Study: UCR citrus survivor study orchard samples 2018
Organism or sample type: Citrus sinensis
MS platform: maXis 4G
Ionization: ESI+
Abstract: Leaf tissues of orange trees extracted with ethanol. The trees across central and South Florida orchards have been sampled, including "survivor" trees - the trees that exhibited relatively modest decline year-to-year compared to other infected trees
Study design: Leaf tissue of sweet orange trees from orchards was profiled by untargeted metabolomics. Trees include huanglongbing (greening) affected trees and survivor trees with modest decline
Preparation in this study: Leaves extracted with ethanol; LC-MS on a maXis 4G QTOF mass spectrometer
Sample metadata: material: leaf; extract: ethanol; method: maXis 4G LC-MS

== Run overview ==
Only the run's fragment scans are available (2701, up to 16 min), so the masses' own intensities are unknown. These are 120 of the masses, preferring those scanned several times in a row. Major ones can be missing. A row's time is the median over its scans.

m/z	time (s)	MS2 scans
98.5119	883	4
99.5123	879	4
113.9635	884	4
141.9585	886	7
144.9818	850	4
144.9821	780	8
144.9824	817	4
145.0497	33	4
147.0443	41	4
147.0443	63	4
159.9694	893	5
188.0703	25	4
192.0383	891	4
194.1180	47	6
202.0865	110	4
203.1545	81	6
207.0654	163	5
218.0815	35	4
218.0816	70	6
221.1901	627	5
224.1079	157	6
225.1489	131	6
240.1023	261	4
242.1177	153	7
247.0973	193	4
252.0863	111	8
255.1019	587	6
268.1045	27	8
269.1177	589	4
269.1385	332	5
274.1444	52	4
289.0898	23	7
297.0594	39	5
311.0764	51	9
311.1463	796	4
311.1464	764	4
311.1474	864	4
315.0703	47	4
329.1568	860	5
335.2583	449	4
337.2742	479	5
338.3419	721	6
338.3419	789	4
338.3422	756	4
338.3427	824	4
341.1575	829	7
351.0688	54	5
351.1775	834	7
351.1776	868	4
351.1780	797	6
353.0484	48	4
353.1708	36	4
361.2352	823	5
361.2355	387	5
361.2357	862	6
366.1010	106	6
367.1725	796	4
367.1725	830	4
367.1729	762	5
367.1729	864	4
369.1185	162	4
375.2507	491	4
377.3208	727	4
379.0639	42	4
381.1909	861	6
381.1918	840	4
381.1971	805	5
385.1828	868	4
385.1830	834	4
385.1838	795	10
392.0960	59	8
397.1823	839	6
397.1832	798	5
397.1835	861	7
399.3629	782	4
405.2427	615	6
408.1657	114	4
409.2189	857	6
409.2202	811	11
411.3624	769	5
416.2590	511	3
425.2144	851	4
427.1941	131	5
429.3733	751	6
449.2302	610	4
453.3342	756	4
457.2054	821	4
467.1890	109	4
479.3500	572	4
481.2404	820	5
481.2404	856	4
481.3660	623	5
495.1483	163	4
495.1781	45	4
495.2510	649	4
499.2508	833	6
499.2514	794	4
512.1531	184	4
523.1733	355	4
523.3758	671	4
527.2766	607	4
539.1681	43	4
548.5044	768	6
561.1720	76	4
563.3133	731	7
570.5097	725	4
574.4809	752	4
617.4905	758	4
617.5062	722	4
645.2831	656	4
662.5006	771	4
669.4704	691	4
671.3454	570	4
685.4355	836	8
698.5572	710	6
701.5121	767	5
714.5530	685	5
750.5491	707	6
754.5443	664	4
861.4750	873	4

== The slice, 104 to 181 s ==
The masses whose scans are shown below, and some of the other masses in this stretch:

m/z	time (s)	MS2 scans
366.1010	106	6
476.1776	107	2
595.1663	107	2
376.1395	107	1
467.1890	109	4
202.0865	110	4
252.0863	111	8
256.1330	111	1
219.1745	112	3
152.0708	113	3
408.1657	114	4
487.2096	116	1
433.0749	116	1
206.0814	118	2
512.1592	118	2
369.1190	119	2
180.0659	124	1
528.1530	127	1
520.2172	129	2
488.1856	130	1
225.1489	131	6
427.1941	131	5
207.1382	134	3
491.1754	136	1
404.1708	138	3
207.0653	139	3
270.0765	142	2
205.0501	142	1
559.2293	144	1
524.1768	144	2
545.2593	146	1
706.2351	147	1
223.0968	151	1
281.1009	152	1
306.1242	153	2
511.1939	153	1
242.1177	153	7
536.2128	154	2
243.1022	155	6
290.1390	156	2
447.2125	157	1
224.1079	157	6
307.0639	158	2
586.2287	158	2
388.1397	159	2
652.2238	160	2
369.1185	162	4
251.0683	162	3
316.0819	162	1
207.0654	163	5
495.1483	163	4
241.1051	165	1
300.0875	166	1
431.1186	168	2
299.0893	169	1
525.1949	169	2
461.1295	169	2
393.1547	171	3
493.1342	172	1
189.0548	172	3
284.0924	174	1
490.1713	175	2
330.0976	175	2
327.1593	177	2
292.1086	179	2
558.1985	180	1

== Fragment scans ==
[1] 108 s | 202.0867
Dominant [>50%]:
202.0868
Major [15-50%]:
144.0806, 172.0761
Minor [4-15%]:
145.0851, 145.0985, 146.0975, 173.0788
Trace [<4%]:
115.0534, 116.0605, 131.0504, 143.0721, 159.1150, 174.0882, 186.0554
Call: Tentative composition C12H12NO2+. A better scan would help confirm this. Confidence 0.84.
Fragment ions: 115.0534 C9H7+ (loss of C3H5NO2) | 144.0806 C10H10N+ (loss of C2H2O2) | 172.0761 C11H10NO+ (loss of CH2O) | 186.0554 C11H8NO2+ (loss of CH4) | 202.0868 C12H12NO2+ (precursor)

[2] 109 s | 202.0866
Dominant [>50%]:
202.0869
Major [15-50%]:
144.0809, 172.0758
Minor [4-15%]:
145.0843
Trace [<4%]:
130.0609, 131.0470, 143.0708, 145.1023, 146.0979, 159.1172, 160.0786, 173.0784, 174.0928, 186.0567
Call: Tentative composition C12H12NO2+. A better scan would help confirm this. Confidence 0.84.
Fragment ions: 144.0809 C10H10N+ (loss of C2H2O2) | 172.0758 C11H10NO+ (loss of CH2O) | 202.0869 C12H12NO2+ (precursor)

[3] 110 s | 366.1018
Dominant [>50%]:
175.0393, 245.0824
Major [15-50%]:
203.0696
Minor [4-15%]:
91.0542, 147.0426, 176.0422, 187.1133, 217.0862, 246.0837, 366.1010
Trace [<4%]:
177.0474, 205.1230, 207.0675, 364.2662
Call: Tentative composition C17H20NO6S+. Confidence 0.83.
Fragment ions: 91.0542 C7H7+ | 175.0393 C10H7O3+ (loss of C7H13NO3S) | 203.0696 C12H11O3+ (loss of C5H9NO3S) | 217.0862 C13H13O3+ (loss of C4H7NO3S) | 366.1010 C17H20NO6S+ (precursor)

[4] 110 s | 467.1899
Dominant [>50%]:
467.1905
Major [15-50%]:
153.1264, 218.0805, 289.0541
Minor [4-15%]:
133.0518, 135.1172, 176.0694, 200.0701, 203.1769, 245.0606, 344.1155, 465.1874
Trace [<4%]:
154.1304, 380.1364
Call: Fragments with one fitting formula: 135.1172 C10H15+.

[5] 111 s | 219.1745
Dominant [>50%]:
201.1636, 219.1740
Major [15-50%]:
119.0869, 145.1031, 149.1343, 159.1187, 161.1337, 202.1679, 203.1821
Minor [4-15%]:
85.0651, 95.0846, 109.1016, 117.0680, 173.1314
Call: Composition C15H23O+; not identified further. A better scan would help confirm this.

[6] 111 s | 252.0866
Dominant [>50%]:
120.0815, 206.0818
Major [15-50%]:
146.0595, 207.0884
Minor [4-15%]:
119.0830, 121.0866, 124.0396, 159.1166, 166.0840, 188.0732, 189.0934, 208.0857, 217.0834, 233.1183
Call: Tentatively n-carboxyacetyl-d-phenylalanine, O=C(O)CC(=O)NC(Cc1ccccc1)C(=O)O (C12H13NO5, [M+H]+). Confidence 0.64.
Fragment ions: 120.0815 C8H10N+ (loss of C4H4O5) | 124.0396 C6H6NO2+ (loss of C6H8O3) | 146.0595 C9H8NO+ (loss of C3H6O4) | 206.0818 C11H12NO3+ (loss of CH2O2) | 207.0884 C11H13NO3+•
Ranked candidates for C12H13NO5 [M+H]+: n-carboxyacetyl-d-phenylalanine, O=C(O)CC(=O)NC(Cc1ccccc1)C(=O)O (64%) | none of these (36%)

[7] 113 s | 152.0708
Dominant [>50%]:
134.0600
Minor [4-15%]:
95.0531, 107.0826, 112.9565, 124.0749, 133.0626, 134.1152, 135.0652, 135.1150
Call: Ion C8H10NO2+, likely [M+H]+ of C8H9NO2; structure open. A better scan would help confirm this. Confidence 0.86.
Fragment ions: 124.0749 C7H10NO+ (loss of CO) | 134.0600 C8H8NO+ (loss of H2O)
Ranked candidates for C8H9NO2 [M+H]+: 2-Amino-3-methylbenzoic acid, Cc1cccc(C(=O)O)c1N (29%) | none of these (71%)

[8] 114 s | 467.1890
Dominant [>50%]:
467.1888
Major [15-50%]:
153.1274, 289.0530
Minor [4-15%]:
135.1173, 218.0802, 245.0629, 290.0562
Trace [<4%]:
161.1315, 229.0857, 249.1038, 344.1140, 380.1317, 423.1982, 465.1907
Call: Fragments with one fitting formula: 135.1173 C10H15+.

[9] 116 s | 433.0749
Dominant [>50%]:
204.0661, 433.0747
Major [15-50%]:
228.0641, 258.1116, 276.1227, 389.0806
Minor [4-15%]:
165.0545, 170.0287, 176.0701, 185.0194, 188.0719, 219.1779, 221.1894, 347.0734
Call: Composition C18H18NaO11+; not identified further. Another ion of the same compound would help confirm this.

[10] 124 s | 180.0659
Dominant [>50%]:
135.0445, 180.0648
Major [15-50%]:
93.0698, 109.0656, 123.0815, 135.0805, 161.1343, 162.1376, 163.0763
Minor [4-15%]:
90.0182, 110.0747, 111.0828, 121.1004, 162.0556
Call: Ion C9H10NO3+, likely [M+H]+ of C9H9NO3; structure open.

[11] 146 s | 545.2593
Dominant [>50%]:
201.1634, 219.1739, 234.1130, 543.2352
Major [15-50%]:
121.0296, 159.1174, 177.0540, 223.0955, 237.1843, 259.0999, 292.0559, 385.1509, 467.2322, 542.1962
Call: Tentative composition C26H41O12+.

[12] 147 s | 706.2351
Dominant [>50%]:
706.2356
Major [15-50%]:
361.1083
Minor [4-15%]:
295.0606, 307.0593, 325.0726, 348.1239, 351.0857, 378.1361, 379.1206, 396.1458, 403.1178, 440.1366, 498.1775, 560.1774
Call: Tentative formulas, best first: C33H40NO16+, score 0.78. If C33H40NO16+: fragment formulas: 560.1774 C27H30NO12+, 498.1775 C26H28NO9+, 403.1178 C24H19O6+, 396.1458 C22H22NO6+, 361.1083 C22H17O5+, 351.0857 C20H15O6+, 348.1239 C21H18NO4+, 307.0593 C18H11O5+, 295.0606 C17H11O5+. Mass differences fit C6H10O4 to 560.1774.

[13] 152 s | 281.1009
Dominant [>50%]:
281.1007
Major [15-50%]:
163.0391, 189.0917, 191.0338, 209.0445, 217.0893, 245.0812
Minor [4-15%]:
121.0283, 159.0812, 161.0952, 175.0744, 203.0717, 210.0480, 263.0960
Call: Ion C14H17O6+, likely [M+H]+ of C14H16O6; structure open. Confidence 0.72.
Fragment ions: 121.0283 C7H5O2+ (loss of C7H12O4) | 159.0812 C11H11O+ (loss of C3H6O5) | 161.0952 C11H13O+ (loss of C3H4O5) | 163.0391 C9H7O3+ (loss of C5H10O3) | 175.0744 C11H11O2+ (loss of C3H6O4) | 189.0917 C12H13O2+ (loss of C2H4O4) | 191.0338 C10H7O4+ (loss of C4H10O2) | 209.0445 C10H9O5+ (loss of C4H8O) | 245.0812 C14H13O4+ (loss of 2 H2O) | 281.1007 C14H17O6+ (precursor)

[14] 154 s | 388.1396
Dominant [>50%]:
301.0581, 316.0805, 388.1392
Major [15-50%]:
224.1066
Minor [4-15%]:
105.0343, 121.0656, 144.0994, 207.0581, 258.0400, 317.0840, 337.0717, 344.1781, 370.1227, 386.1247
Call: Tentative composition C20H22NO7+. Confidence 0.84.
Fragment ions: 105.0343 C7H5O+ | 121.0656 C8H9O+ | 224.1066 C15H14NO+ (loss of C5H8O6) | 258.0400 C13H8NO5+ (loss of C7H14O2) | 301.0581 C15H11NO6+• | 316.0805 C16H14NO6+ (loss of C4H8O) | 388.1392 C20H22NO7+ (precursor)
Ranked candidates for C20H21NO7 [M+H]+: Dihydroxycitracridone I, COc1c(O)ccc2c(=O)c3c(O)cc4c(c3n(C)c12)C(O)C(O)C(C)(C)O4 (37%) | none of these (63%)

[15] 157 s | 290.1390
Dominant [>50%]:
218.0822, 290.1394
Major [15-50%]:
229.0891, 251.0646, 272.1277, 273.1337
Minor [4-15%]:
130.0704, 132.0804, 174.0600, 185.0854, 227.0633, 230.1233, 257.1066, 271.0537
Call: Ion C16H20NO4+, likely [M+H]+ of C16H19NO4; structure open. Confidence 0.83. Class: Quinolines and derivatives.
Fragment ions: 132.0804 C9H10N+ (loss of C7H10O4) | 218.0822 C12H12NO3+ (loss of C4H8O) | 272.1277 C16H18NO3+ (loss of H2O) | 290.1394 C16H20NO4+ (precursor)
Ranked candidates for C16H19NO4 [M+H]+: Balfourodine, COc1cccc2c(=O)c3c(n(C)c12)OC(C(C)(C)O)C3 (17%) | COc1cccc2c(=O)c3c(n(C)c12)OC(C)(C)C(O)C3 (17%) | COc1c2c(nc3c(OC)cccc13)OC(C(C)(C)O)C2 (6%) | none of these (60%)

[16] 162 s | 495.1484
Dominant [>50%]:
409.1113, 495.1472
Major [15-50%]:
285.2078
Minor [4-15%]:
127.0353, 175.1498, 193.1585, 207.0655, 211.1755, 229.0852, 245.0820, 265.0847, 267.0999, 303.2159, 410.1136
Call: Tentative composition C21H28NaO12+. Confidence 0.60.
Fragment ions: 193.1585 C13H21O+ | 207.0655 C11H11O4+ | 229.0852 C14H13O3+ | 245.0820 C14H13O4+ | 267.0999 C15H16NaO3+ | 495.1472 C21H28NaO12+ (precursor)
Ranked candidates for C21H28O12 [M+Na]+: COc1cc(C=CC(=O)OCC2OC(OC(C)(C)C(=O)O)C(O)C(O)C2O)cc(OC)c1O (16%) | none of these (84%)

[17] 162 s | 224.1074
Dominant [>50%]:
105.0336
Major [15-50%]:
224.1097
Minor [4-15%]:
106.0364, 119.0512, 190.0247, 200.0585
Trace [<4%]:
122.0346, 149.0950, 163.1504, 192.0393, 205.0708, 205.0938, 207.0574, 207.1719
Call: Tentative composition C15H14NO+. Confidence 0.58.
Fragment ions: 105.0336 C7H5O+ (loss of C8H9N) | 224.1097 C15H14NO+ (precursor)

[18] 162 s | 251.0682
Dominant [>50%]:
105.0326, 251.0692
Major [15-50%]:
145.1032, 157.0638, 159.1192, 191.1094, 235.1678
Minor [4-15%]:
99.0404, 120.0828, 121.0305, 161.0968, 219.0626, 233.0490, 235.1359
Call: No annotation.

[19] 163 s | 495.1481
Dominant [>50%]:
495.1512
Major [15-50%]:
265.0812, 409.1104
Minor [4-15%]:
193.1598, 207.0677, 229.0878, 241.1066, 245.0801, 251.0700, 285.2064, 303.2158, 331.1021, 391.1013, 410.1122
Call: Not annotated.

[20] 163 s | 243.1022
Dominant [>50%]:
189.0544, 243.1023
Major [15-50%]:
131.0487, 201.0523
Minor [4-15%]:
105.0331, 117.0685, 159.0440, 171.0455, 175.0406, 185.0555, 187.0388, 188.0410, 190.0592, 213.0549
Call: Composition C15H15O3+; not identified further. A better scan would help confirm this. Confidence 0.96.
Fragment ions: 105.0331 C7H5O+ (loss of C8H10O2) | 131.0487 C9H7O+ (loss of C6H8O2) | 159.0440 C10H7O2+ (loss of C5H8O) | 187.0388 C11H7O3+ (loss of C4H8) | 189.0544 C11H9O3+ (loss of C4H6) | 213.0549 C13H9O3+ (loss of C2H6) | 243.1023 C15H15O3+ (precursor)
Ranked candidates: Auraptenol, C=C(C)C(O)Cc1c(OC)ccc2ccc(=O)oc12 as [M+H-H2O]+ (19%) | Micromarin F, COc1ccc2ccc(=O)oc2c1CC=C(C)CO as [M+H-H2O]+ (9%) | Meranzin, COc1ccc2ccc(=O)oc2c1CC(O)C(C)(C)O as [M+H-2H2O]+ (3%) | none of these (69%)

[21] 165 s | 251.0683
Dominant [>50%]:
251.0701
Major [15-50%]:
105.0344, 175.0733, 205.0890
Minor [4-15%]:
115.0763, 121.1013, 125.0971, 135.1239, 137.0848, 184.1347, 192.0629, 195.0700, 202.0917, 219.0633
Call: No annotation.

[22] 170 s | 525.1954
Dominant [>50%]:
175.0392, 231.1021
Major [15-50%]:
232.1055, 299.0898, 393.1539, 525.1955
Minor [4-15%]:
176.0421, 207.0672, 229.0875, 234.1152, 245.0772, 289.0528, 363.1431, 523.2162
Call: Tentative composition C23H34NaO12+. A better scan would help confirm this. Confidence 0.80.
Fragment ions: 175.0392 C10H7O3+ | 231.1021 C14H15O3+ | 245.0772 C12H14NaO4+ | 289.0528 C9H14NaO9+ | 299.0898 C15H16NaO5+ | 525.1955 C23H34NaO12+ (precursor)
Ranked candidates for C23H34O12 [M+Na]+: C=CCc1cc(OC)c(OC2OC(COC3OC(C)C(O)C(O)C3O)C(O)C(O)C2O)c(OC)c1 (14%) | C=CCc1cc(OC)c(OC2OC(CO)C(O)C(O)C2OC2OC(C)C(O)C(O)C2O)c(OC)c1 (3%) | none of these (83%)

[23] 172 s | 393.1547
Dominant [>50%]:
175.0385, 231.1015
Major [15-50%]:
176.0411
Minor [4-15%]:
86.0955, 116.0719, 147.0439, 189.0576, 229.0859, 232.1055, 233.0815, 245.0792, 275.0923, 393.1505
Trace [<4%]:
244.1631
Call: Ion C20H25O8+, likely [M+H]+ of C20H24O8; structure open. Confidence 0.88. Class: Coumarins and derivatives.
Fragment ions: 147.0439 C9H7O2+ | 175.0385 C10H7O3+ | 229.0859 C14H13O3+ (loss of C6H12O5) | 231.1015 C14H15O3+ (loss of C6H10O5) | 233.0815 C13H13O4+ (loss of C7H12O4) | 275.0923 C15H15O5+ (loss of C5H10O3) | 393.1505 C20H25O8+ (precursor)
Ranked candidates for C20H24O8 [M+H]+: CC(C)=CCc1cc2ccc(=O)oc2cc1OC1OC(CO)C(O)C(O)C1O (14%) | CC(C)=CCc1c(OC2(O)C(CO)OCC(O)C2O)ccc2ccc(=O)oc12 (7%) | CC(C)=CCc1ccc2oc(=O)c(OC3OC(CO)C(O)C(O)C3O)cc2c1 (5%) | CC(C)=CCc1c(OC2OC(CO)C(O)C(O)C2O)ccc2ccc(=O)oc12 (4%) | none of these (70%)

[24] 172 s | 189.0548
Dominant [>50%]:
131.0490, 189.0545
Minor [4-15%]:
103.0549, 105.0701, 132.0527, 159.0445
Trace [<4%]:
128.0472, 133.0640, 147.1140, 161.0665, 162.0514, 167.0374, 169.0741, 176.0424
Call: Composition C11H9O3+; not identified further. Confidence 1.00.
Fragment ions: 103.0549 C8H7+ (loss of C3H2O3) | 105.0701 C8H9+ (loss of C3O3) | 131.0490 C9H7O+ (loss of C2H2O2) | 159.0445 C10H7O2+ (loss of CH2O) | 189.0545 C11H9O3+ (precursor)
Ranked candidates for C11H10O4 [M+H-H2O]+: 8-(hydroxymethyl)-7-methoxy-2H-chromen-2-one, COc1ccc2ccc(=O)oc2c1CO (11%) | none of these (89%)

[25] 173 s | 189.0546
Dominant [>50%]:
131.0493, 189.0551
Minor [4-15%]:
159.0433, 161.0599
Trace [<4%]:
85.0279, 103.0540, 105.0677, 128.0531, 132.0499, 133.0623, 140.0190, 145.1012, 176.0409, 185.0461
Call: Composition C11H9O3+; not identified further. Confidence 1.00.
Fragment ions: 131.0493 C9H7O+ (loss of C2H2O2) | 159.0433 C10H7O2+ (loss of CH2O) | 161.0599 C10H9O2+ (loss of CO) | 189.0551 C11H9O3+ (precursor)
Ranked candidates for C11H10O4 [M+H-H2O]+: 8-(hydroxymethyl)-7-methoxy-2H-chromen-2-one, COc1ccc2ccc(=O)oc2c1CO (11%) | none of these (89%)

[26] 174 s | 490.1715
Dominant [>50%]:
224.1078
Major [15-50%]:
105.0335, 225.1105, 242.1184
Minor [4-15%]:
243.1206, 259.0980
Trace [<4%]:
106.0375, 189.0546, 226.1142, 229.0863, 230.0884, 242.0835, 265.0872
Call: Tentative composition C24H28NO10+. Confidence 0.77.
Fragment ions: 105.0335 C7H5O+ | 224.1078 C15H14NO+ | 242.1184 C15H16NO2+

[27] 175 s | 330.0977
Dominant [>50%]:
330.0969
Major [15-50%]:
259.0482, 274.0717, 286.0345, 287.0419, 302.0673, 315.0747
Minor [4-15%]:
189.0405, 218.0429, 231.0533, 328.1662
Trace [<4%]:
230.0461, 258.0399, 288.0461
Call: Ion C17H16NO6+, likely [M+H]+ of C17H15NO6; structure open. Confidence 0.97.
Fragment ions: 231.0533 C12H9NO4+• | 258.0399 C13H8NO5+ (loss of C4H8O) | 259.0482 C13H9NO5+• | 274.0717 C14H12NO5+ (loss of C3H4O) | 286.0345 C14H8NO6+ (loss of C3H8) | 287.0419 C14H9NO6+• | 302.0673 C15H12NO6+ (loss of C2H4) | 315.0747 C16H13NO6+• | 330.0969 C17H16NO6+ (precursor)

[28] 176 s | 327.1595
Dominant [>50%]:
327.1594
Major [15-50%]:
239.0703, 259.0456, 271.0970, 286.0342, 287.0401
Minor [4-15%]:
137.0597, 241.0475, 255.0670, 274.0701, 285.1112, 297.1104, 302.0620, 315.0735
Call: Ion C20H23O4+, likely [M+H]+ of C20H22O4; structure open.

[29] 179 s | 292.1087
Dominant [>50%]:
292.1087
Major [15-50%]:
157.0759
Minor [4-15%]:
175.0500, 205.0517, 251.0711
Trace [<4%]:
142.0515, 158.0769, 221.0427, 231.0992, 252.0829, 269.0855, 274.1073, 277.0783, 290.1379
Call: Tentative composition C17H14N3O2+. Confidence 0.58.
Fragment ions: 157.0759 C10H9N2+ (loss of C7H5NO2) | 175.0500 C9H7N2O2+ (loss of C8H7N) | 292.1087 C17H14N3O2+ (precursor)

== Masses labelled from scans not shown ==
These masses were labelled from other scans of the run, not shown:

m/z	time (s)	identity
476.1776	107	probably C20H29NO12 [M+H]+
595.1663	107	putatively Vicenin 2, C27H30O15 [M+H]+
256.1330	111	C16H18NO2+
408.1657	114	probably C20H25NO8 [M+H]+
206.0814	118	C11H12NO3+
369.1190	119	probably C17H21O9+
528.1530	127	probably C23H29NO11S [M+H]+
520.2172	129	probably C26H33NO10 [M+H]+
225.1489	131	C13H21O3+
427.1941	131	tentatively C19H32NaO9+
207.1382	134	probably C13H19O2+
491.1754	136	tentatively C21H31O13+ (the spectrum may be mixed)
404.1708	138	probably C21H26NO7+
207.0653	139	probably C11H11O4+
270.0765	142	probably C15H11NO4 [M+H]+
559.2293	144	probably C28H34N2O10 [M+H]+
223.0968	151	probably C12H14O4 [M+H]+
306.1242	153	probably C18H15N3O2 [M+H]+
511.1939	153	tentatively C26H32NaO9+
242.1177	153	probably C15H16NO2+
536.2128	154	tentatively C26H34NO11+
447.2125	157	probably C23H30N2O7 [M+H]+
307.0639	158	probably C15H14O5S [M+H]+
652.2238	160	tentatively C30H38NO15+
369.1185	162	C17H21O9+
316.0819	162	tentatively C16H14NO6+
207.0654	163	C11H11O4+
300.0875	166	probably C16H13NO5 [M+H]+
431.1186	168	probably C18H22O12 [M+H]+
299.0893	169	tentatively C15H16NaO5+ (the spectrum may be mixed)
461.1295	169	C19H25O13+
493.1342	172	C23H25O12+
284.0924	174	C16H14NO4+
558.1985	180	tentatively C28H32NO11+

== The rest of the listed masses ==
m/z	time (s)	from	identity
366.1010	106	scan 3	tentatively C17H20NO6S+
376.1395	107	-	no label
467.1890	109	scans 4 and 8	no label
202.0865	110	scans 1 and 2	tentatively C12H12NO2+
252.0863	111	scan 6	tentatively n-carboxyacetyl-d-phenylalanine, C12H13NO5 [M+H]+
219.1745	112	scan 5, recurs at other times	probably C15H23O+ (perhaps background, or a peak's tail)
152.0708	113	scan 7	probably C8H9NO2 [M+H]+
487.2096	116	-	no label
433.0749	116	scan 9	probably C18H18NaO11+
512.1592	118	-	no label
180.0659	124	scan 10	probably C9H9NO3 [M+H]+
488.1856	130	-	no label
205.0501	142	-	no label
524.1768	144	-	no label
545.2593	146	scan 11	tentatively C26H41O12+
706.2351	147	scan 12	no label
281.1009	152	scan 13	probably C14H16O6 [M+H]+
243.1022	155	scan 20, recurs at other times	probably C15H15O3+ (perhaps background, or a peak's tail)
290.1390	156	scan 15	probably C16H19NO4 [M+H]+
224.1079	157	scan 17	tentatively C15H14NO+
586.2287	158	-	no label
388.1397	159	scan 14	tentatively C20H22NO7+
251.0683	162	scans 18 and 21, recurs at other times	no label (perhaps background, or a peak's tail)
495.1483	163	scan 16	tentatively C21H28NaO12+
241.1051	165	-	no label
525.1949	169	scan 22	tentatively C23H34NaO12+
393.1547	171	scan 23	probably C20H24O8 [M+H]+
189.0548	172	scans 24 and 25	C11H9O3+
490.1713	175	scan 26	tentatively C24H28NO10+
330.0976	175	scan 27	probably C17H15NO6 [M+H]+
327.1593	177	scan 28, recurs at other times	probably C20H22O4 [M+H]+ (perhaps background, or a peak's tail)
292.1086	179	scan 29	tentatively C17H14N3O2+